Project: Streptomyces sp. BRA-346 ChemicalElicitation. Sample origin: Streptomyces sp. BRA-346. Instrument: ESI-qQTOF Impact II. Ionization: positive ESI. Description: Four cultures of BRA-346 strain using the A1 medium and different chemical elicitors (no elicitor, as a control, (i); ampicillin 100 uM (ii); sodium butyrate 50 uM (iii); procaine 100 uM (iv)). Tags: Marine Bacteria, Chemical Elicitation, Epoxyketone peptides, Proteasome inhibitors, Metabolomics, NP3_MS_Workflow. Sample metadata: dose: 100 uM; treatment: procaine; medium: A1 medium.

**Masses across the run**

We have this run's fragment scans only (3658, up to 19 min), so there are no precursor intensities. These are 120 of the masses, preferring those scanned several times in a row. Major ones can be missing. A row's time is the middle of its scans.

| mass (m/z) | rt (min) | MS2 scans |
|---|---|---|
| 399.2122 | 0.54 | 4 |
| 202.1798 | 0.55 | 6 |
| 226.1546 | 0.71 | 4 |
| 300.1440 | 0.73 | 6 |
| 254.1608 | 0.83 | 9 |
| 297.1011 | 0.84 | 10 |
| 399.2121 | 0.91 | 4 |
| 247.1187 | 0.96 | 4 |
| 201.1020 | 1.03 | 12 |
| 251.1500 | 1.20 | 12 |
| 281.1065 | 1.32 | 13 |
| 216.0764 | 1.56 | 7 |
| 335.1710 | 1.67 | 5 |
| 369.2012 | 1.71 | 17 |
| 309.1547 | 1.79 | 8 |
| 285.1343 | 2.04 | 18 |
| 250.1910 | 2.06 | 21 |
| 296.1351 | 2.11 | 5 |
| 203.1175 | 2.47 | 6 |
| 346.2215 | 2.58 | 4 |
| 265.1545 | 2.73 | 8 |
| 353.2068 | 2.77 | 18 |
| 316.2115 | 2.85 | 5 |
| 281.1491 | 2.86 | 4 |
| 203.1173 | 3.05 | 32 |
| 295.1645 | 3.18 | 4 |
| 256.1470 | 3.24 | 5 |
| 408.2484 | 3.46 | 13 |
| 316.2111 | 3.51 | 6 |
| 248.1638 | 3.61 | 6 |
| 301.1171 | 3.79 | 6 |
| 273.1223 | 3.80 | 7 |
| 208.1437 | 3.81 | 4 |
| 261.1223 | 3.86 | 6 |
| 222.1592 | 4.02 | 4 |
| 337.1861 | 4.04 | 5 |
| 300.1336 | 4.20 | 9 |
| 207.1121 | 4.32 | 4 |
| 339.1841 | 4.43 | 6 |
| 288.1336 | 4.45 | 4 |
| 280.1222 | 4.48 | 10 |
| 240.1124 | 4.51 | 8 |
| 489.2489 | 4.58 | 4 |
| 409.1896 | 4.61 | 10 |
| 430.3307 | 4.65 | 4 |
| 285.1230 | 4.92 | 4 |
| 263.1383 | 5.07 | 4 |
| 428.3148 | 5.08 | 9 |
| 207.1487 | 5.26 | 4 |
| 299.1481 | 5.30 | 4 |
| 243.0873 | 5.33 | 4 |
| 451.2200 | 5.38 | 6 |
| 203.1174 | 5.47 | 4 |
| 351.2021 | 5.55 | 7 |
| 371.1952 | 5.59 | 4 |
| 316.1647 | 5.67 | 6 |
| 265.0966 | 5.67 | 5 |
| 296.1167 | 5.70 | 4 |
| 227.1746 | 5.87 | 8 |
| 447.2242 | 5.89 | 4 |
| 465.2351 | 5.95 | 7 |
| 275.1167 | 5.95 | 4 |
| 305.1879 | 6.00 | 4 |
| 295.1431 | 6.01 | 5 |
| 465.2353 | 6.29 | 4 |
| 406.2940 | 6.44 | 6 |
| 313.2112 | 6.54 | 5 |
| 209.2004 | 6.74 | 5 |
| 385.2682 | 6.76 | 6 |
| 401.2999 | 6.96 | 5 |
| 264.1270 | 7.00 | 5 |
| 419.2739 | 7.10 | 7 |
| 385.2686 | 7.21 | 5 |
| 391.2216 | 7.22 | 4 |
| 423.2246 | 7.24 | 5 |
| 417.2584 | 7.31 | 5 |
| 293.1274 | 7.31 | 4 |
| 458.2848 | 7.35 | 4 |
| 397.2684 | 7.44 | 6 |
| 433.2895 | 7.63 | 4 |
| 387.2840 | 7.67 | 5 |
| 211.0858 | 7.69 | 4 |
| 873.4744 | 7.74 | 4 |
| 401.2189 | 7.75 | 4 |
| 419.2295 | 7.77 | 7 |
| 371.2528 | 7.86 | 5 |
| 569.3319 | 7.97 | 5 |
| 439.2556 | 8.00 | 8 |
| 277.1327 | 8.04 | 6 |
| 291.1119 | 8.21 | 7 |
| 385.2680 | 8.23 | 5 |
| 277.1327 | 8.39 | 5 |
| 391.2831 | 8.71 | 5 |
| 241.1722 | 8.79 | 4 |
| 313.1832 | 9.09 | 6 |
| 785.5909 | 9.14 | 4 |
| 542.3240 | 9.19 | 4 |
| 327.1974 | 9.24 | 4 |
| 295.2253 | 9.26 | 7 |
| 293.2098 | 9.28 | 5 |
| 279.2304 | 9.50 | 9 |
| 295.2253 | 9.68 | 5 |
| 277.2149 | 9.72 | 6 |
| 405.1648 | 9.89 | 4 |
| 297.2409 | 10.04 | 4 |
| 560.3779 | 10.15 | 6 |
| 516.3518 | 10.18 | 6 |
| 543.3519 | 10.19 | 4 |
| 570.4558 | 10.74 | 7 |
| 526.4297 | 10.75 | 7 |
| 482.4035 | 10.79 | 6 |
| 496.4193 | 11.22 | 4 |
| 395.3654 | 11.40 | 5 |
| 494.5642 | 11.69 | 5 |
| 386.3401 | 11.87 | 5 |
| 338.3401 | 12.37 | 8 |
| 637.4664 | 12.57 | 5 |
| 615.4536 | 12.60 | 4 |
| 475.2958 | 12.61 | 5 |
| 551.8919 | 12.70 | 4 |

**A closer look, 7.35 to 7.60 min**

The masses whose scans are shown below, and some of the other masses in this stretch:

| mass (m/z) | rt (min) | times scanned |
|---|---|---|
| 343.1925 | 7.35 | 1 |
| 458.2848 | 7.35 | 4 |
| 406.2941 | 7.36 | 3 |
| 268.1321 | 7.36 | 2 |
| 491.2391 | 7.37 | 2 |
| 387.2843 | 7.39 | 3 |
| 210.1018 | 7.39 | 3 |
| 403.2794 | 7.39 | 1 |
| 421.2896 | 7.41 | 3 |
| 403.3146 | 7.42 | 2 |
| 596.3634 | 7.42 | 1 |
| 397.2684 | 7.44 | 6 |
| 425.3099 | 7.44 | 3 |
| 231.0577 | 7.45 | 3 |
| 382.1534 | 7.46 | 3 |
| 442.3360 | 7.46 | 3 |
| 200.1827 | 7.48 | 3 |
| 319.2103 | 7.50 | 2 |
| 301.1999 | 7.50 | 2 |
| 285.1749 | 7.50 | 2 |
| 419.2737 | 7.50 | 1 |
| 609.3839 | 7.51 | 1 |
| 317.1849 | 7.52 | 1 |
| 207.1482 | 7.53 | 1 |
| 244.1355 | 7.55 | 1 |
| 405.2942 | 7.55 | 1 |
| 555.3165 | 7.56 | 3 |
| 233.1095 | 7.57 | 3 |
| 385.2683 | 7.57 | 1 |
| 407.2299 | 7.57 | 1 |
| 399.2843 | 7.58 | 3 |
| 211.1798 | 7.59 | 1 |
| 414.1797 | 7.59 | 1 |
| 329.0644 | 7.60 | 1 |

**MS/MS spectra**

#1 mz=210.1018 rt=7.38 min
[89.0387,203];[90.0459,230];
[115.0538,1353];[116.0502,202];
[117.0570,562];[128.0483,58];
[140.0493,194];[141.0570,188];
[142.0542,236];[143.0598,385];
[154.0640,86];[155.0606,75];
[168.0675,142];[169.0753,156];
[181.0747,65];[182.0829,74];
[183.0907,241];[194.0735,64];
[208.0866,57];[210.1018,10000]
Ion C13H12N3+, likely [M+H]+ of C13H11N3; structure open.
Annotated peaks:
- 210.1018: C13H12N3+ (precursor)
- 183.0907: C12H11N2+
- 181.0747: C12H9N2+
- 169.0753: C11H9N2+
- 168.0675: C11H8N2+•
- 155.0606: C10H7N2+
- 154.0640: C11H8N+
- 143.0598: C9H7N2+
- 141.0570: C10H7N+•
- 140.0493: C10H6N+
- 128.0483: C9H6N+
- 117.0570: C8H7N+•
- 116.0502: C8H6N+
- 115.0538: C9H7+
- 90.0459: C7H6+•
- 89.0387: C7H5+

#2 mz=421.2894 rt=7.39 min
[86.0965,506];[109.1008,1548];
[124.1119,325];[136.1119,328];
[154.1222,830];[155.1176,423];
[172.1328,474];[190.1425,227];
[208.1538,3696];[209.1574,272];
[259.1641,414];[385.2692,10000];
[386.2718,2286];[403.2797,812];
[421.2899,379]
Ion C20H41N2O7+, likely [M+H]+ of C20H40N2O7; structure open. Class: Carboxylic acids and derivatives.
Annotated peaks:
- 421.2899: C20H41N2O7+ (precursor)
- 403.2797: C20H39N2O6+
- 385.2692: C20H37N2O5+
- 259.1641: C12H23N2O4+
- 208.1538: C9H22NO4+
- 172.1328: C9H18NO2+
- 155.1176: C8H15N2O+
- 154.1222: C9H16NO+
- 109.1008: C8H13+
- 86.0965: C5H12N+

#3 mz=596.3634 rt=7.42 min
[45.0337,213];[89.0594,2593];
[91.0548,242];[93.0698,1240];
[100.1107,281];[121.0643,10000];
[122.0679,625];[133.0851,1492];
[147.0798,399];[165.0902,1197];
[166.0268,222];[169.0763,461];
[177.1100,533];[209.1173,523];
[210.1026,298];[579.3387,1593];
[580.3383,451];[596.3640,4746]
[M+NH4]+ of C28H50O12, probably OCCOCCOCCOCCOCCOCCOCCOCCOCCOCCOCCOc1ccccc1.
Ranked candidates for C28H50O12 [M+NH4]+:
- OCCOCCOCCOCCOCCOCCOCCOCCOCCOCCOCCOc1ccccc1, p=0.75
- not listed, p=0.25
Annotated peaks:
- 596.3640: C28H54NO12+ (precursor)
- 579.3387: C28H51O12+
- 209.1173: C12H17O3+
- 165.0902: C10H13O2+
- 133.0851: C6H13O3+
- 121.0643: C8H9O+
- 93.0698: C7H9+
- 89.0594: C4H9O2+

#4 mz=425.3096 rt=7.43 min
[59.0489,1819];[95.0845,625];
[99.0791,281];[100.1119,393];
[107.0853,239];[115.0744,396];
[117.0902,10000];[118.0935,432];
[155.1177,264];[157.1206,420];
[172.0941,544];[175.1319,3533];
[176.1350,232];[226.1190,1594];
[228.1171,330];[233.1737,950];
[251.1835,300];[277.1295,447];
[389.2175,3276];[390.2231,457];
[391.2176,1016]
[M+H]+ of C21H44O8; best candidate, uncertain: PPG (7), CC(O)COC(C)COC(C)COC(C)COC(C)COC(C)COC(C)CO.
Ranked candidates for C21H44O8 [M+H]+:
- PPG (7), CC(O)COC(C)COC(C)COC(C)COC(C)COC(C)COC(C)CO, p=0.63
- CC(O)COCC(C)OCC(C)OCC(C)OCC(C)OCC(C)OCC(C)O, p=0.07
- OCCCOCCCOCCCOCCCOCCCOCCCOCCCO, p=0.06
- not listed, p=0.24
Annotated peaks:
- 233.1737: C12H25O4+
- 226.1190: C12H18O4+•
- 175.1319: C9H19O3+
- 117.0902: C6H13O2+
- 95.0845: C7H11+
- 59.0489: C3H7O+

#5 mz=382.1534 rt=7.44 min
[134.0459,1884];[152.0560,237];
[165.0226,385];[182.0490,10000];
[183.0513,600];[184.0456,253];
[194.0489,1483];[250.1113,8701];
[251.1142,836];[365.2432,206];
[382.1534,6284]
[M+H]+ of C16H23N5O4S, probably CSc1nc(NCC=C(C)C)c2ncn(C3OC(CO)C(O)C3O)c2n1.
Ranked candidates for C16H23N5O4S [M+H]+:
- CSc1nc(NCC=C(C)C)c2ncn(C3OC(CO)C(O)C3O)c2n1, p=0.77
- not listed, p=0.23
Annotated peaks:
- 382.1534: C16H24N5O4S+ (precursor)
- 250.1113: C11H16N5S+
- 134.0459: C5H4N5+

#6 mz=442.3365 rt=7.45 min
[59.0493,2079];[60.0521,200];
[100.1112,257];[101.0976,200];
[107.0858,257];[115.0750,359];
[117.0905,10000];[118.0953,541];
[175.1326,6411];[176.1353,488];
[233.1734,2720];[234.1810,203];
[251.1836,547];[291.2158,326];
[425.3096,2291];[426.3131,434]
Elutes with scan 4, and together they fit one molecule, C21H44O8, as [M+H]+ there and [M+NH4]+ here. [M+NH4]+ of C21H44O8, probably PPG (7), CC(O)COC(C)COC(C)COC(C)COC(C)COC(C)COC(C)CO.
Ranked candidates for C21H44O8 [M+NH4]+:
- PPG (7), CC(O)COC(C)COC(C)COC(C)COC(C)COC(C)COC(C)CO, p=0.74
- CC(O)COCC(C)OCC(C)OCC(C)OCC(C)OCC(C)OCC(C)O, p=0.04
- not listed, p=0.22
Annotated peaks:
- 425.3096: C21H45O8+
- 251.1836: C12H27O5+
- 233.1734: C12H25O4+
- 175.1326: C9H19O3+
- 117.0905: C6H13O2+
- 59.0493: C3H7O+

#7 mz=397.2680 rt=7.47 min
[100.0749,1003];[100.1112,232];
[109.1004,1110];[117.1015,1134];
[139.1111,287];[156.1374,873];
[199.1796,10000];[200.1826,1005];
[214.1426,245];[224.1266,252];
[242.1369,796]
Ion C21H37N2O5+, likely [M+H]+ of C21H36N2O5; structure open.
Annotated peaks:
- 242.1369: C12H20NO4+
- 199.1796: C11H23N2O+
- 156.1374: C9H18NO+
- 117.1015: C5H13N2O+
- 109.1004: C8H13+
- 100.0749: C5H10NO+

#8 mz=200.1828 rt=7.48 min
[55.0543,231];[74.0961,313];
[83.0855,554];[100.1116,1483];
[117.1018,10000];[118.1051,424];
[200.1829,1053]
No confident formula. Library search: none.

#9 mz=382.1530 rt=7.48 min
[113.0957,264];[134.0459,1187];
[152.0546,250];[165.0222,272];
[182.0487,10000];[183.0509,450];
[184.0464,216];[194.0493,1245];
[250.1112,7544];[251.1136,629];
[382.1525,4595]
[M+H]+ of C16H23N5O4S, probably CSc1nc(NCC=C(C)C)c2ncn(C3OC(CO)C(O)C3O)c2n1.
Ranked candidates for C16H23N5O4S [M+H]+:
- CSc1nc(NCC=C(C)C)c2ncn(C3OC(CO)C(O)C3O)c2n1, p=0.77
- not listed, p=0.23
Annotated peaks:
- 382.1525: C16H24N5O4S+ (precursor)
- 250.1112: C11H16N5S+
- 194.0493: C7H8N5S+
- 134.0459: C5H4N5+

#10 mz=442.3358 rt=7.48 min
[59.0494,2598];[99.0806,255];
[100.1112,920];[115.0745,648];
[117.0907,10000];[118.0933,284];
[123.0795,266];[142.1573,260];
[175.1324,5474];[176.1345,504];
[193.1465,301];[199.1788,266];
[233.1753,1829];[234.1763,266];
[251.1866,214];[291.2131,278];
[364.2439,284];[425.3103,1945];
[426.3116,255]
Appears at about the same time as scan 4, and together they fit one molecule, C21H44O8, as [M+H]+ there and [M+NH4]+ here. [M+NH4]+ of C21H44O8, probably PPG (7), CC(O)COC(C)COC(C)COC(C)COC(C)COC(C)COC(C)CO.
Ranked candidates for C21H44O8 [M+NH4]+:
- PPG (7), CC(O)COC(C)COC(C)COC(C)COC(C)COC(C)COC(C)CO, p=0.74
- CC(O)COCC(C)OCC(C)OCC(C)OCC(C)OCC(C)OCC(C)O, p=0.04
- not listed, p=0.22
Annotated peaks:
- 425.3103: C21H45O8+
- 233.1753: C12H25O4+
- 175.1324: C9H19O3+
- 117.0907: C6H13O2+
- 115.0745: C6H11O2+
- 59.0494: C3H7O+

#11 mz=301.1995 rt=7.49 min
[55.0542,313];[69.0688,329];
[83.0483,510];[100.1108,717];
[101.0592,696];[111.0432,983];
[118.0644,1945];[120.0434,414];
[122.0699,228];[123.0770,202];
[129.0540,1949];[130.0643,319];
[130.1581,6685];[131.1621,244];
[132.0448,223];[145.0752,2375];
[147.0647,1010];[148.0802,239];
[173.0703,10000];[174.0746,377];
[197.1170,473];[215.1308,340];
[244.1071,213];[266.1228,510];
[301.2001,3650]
Composition C16H29O5+; not identified further. This ion alone may not settle the call. Some main peaks are unassigned, so the spectrum may be mixed.

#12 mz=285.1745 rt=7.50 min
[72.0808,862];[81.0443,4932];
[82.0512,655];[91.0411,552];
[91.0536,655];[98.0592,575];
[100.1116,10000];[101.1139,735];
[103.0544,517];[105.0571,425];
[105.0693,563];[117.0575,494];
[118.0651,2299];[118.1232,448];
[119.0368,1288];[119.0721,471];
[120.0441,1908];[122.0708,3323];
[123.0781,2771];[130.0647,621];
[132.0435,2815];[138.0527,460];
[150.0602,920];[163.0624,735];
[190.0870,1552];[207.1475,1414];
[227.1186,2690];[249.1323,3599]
Small ions: 100.1116 C6H14N+, 81.0443 C4H5N2+, 72.0808 C4H10N+. No confident formula. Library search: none.

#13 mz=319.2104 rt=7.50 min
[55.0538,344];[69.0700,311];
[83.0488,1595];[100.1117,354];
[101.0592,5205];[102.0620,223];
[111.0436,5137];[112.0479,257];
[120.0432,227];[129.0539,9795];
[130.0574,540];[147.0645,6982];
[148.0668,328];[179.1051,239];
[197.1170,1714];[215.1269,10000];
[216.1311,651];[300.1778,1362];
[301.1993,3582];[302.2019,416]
Ion C16H31O6+, likely [M+H]+ of C16H30O6; structure open. Class: Fatty Acyls.
Ranked candidates for C16H30O6 [M+H]+:
- bis(3-hydroxy-2,2-dimethylpropyl) hexanedioate, CC(C)(CO)COC(=O)CCCCC(=O)OCC(C)(C)CO, p=0.21
- bis(5-hydroxypentyl) hexanedioate, O=C(CCCCC(=O)OCCCCCO)OCCCCCO, p=0.05
- not listed, p=0.74
Annotated peaks:
- 301.1993: C16H29O5+
- 215.1269: C11H19O4+
- 147.0645: C6H11O4+
- 129.0539: C6H9O3+
- 111.0436: C6H7O2+
- 101.0592: C5H9O2+
- 83.0488: C5H7O+

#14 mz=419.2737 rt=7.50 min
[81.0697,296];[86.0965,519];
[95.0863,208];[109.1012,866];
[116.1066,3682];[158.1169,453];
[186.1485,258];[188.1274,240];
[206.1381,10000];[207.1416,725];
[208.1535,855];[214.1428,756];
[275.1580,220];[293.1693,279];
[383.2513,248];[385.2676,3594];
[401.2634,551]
Ion C20H39N2O7+, likely [M+H]+ of C20H38N2O7; structure open.
Annotated peaks:
- 401.2634: C20H37N2O6+
- 214.1428: C11H20NO3+
- 208.1535: C9H22NO4+
- 206.1381: C9H20NO4+
- 158.1169: C8H16NO2+
- 116.1066: C6H14NO+
- 109.1012: C8H13+
- 86.0965: C5H12N+

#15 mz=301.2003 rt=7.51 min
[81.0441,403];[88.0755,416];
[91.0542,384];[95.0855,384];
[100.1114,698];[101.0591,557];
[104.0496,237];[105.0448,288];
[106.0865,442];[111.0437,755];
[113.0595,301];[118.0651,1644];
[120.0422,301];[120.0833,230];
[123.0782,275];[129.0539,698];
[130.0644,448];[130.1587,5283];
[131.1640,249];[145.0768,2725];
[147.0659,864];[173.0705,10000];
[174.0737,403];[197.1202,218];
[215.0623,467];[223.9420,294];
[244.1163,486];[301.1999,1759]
Composition C16H29O5+; not identified further. This ion alone may not settle the call. Some main peaks are unassigned, so the spectrum may be mixed.

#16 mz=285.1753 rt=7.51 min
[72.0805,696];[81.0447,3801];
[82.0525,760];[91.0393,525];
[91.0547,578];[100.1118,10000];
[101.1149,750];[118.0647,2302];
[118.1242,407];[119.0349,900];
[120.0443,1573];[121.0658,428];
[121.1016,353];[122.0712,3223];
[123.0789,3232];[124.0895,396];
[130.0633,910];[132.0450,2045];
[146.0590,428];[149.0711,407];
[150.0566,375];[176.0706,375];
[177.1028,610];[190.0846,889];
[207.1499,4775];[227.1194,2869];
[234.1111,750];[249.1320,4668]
Small ions: 100.1118 C6H14N+, 91.0547 C7H7+, 81.0447 C4H5N2+, 72.0805 C4H10N+. No confident formula. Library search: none.

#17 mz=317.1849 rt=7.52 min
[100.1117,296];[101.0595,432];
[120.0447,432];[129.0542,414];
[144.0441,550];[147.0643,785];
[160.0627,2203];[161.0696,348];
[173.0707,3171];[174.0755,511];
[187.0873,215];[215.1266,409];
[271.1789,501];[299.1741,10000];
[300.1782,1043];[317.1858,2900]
Ion C18H25N2O3+, likely [M+H]+ of C18H24N2O3; structure open.
Ranked candidates for C18H24N2O3 [M+H]+:
- O=C(O)CCCCCCCCCc1nc2ccccc2c(=O)[nH]1 (in silico), p=0.20
- not listed, p=0.80
Annotated peaks:
- 317.1858: C18H25N2O3+ (precursor)
- 299.1741: C18H23N2O2+
- 271.1789: C17H23N2O+
- 173.0707: C10H9N2O+
- 160.0627: C9H8N2O+•
- 144.0441: C9H6NO+
- 129.0542: C6H9O3+
- 120.0447: C7H6NO+
- 101.0595: C5H9O2+

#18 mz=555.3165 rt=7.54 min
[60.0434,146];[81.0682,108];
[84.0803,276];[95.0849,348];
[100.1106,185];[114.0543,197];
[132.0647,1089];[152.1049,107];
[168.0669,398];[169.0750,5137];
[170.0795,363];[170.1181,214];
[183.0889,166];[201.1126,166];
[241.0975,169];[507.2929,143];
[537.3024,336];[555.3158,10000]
Small ions: 132.0647 C5H10NO3+, 95.0849 C7H11+, 84.0803 C5H10N+. Formula candidates: C30H43N4O6+, score 0.15. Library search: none.

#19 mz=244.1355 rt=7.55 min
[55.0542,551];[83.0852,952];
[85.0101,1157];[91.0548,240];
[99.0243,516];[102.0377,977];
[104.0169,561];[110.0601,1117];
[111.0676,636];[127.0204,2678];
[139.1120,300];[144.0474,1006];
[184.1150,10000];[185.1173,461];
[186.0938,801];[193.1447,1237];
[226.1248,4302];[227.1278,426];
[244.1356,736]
Tentative composition C12H22NO2S+.
Annotated peaks:
- 244.1356: C12H22NO2S+ (precursor)
- 226.1248: C12H20NOS+
- 193.1447: C12H19NO+•
- 186.0938: C9H16NOS+
- 184.1150: C10H18NS+
- 144.0474: C6H10NOS+
- 127.0204: C6H7OS+
- 110.0601: C6H8NO+
- 104.0169: C3H6NOS+
- 102.0377: C4H8NS+
- 85.0101: C4H5S+
- 83.0852: C6H11+
- 55.0542: C4H7+

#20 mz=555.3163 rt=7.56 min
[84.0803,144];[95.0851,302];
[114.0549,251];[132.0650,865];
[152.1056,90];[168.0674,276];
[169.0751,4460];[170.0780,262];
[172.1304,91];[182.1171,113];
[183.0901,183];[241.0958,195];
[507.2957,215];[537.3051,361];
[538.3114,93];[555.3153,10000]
Small ions: 132.0650 C5H10NO3+, 114.0549 C5H8NO2+, 95.0851 C7H11+. Formula candidates: C30H43N4O6+, score 0.25. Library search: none.

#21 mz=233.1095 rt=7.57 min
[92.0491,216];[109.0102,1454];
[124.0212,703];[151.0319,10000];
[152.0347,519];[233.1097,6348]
Putatively N-Cyclohexyl-1,3-benzothiazol-2-amine (C13H16N2S, [M+H]+): c1ccc2sc(NC3CCCCC3)nc2c1.
Annotated peaks:
- 233.1097: C13H17N2S+ (precursor)
- 151.0319: C7H7N2S+
- 124.0212: C6H6NS+
- 109.0102: C6H5S+
- 92.0491: C6H6N+

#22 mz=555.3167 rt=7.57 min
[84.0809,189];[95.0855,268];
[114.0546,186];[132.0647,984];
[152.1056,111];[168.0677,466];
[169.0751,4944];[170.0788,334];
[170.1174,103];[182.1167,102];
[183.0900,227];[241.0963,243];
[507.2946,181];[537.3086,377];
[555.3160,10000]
Small ions: 132.0647 C5H10NO3+, 95.0855 C7H11+. Formula candidates: C30H43N4O6+, score 0.12. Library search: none.

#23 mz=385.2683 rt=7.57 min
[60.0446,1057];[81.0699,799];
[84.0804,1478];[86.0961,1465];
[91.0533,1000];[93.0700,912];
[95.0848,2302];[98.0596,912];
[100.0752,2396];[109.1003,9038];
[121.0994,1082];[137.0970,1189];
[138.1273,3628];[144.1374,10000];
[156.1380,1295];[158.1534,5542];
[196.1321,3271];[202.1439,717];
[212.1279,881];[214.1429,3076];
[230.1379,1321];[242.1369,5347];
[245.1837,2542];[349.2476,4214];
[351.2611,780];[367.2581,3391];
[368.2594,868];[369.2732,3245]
Tentative composition C20H37N2O5+.
Annotated peaks:
- 367.2581: C20H35N2O4+
- 349.2476: C20H33N2O3+
- 245.1837: C12H25N2O3+
- 242.1369: C12H20NO4+
- 230.1379: C11H20NO4+
- 214.1429: C11H20NO3+
- 212.1279: C11H18NO3+
- 202.1439: C10H20NO3+
- 196.1321: C11H18NO2+
- 158.1534: C9H20NO+
- 156.1380: C9H18NO+
- 144.1374: C8H18NO+
- 138.1273: C9H16N+
- 109.1003: C8H13+
- 100.0752: C5H10NO+
- 98.0596: C5H8NO+
- 95.0848: C7H11+
- 93.0700: C7H9+
- 91.0533: C7H7+
- 86.0961: C5H12N+
- 84.0804: C5H10N+
- 81.0699: C6H9+
- 60.0446: C2H6NO+

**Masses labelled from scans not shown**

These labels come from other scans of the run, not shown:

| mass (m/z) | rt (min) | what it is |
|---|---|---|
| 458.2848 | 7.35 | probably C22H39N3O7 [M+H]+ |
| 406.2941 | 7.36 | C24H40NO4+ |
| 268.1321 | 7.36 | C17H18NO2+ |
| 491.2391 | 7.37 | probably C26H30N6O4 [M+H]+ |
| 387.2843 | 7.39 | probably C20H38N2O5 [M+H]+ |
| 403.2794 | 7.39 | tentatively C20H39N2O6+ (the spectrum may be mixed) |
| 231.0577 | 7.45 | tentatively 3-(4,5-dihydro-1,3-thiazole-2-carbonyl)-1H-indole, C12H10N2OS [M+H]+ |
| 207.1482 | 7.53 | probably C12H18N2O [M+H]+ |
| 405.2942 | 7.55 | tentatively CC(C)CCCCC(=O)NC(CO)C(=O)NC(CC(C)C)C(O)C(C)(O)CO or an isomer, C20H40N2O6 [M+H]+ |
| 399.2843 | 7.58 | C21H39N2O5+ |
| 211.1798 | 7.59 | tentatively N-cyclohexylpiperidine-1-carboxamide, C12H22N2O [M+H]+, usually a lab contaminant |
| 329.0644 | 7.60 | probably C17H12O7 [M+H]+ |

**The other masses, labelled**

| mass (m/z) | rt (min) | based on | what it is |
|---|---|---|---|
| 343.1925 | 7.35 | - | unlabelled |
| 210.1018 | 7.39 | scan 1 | probably C13H11N3 [M+H]+ |
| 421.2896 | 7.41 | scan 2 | probably C20H40N2O7 [M+H]+ |
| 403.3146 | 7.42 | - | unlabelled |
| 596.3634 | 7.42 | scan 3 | likely OCCOCCOCCOCCOCCOCCOCCOCCOCCOCCOCCOc1ccccc1, C28H50O12 [M+NH4]+, usually a lab contaminant |
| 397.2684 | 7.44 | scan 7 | probably C21H36N2O5 [M+H]+ |
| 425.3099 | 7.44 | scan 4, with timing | probably [M+H]+ of the molecule that gives 442.3360 (likely PPG (7)), usually a lab contaminant |
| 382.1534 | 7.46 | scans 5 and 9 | likely CSc1nc(NCC=C(C)C)c2ncn(C3OC(CO)C(O)C3O)c2n1, C16H23N5O4S [M+H]+ |
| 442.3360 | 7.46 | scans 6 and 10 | likely PPG (7), C21H44O8 [M+NH4]+, usually a lab contaminant |
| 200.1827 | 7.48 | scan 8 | unlabelled |
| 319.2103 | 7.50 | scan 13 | probably C16H30O6 [M+H]+ |
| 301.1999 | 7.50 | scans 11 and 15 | probably C16H29O5+ (the spectrum may be mixed) |
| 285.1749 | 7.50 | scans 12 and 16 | unlabelled |
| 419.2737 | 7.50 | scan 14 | probably C20H38N2O7 [M+H]+ |
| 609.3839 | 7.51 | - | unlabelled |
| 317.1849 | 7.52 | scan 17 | probably C18H24N2O3 [M+H]+ |
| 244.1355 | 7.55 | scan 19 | tentatively C12H22NO2S+ |
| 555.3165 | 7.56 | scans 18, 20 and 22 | unlabelled |
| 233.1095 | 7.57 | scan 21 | putatively N-Cyclohexyl-1,3-benzothiazol-2-amine, C13H16N2S [M+H]+, usually a lab contaminant |
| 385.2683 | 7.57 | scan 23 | tentatively C20H37N2O5+ |
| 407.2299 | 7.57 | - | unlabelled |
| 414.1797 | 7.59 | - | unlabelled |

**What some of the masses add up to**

- At 7.46 min, 2 masses probably come from one molecule, likely PPG (7) (C21H44O8), usually a lab contaminant: 442.3360 [M+NH4]+ and 425.3099 [M+H]+.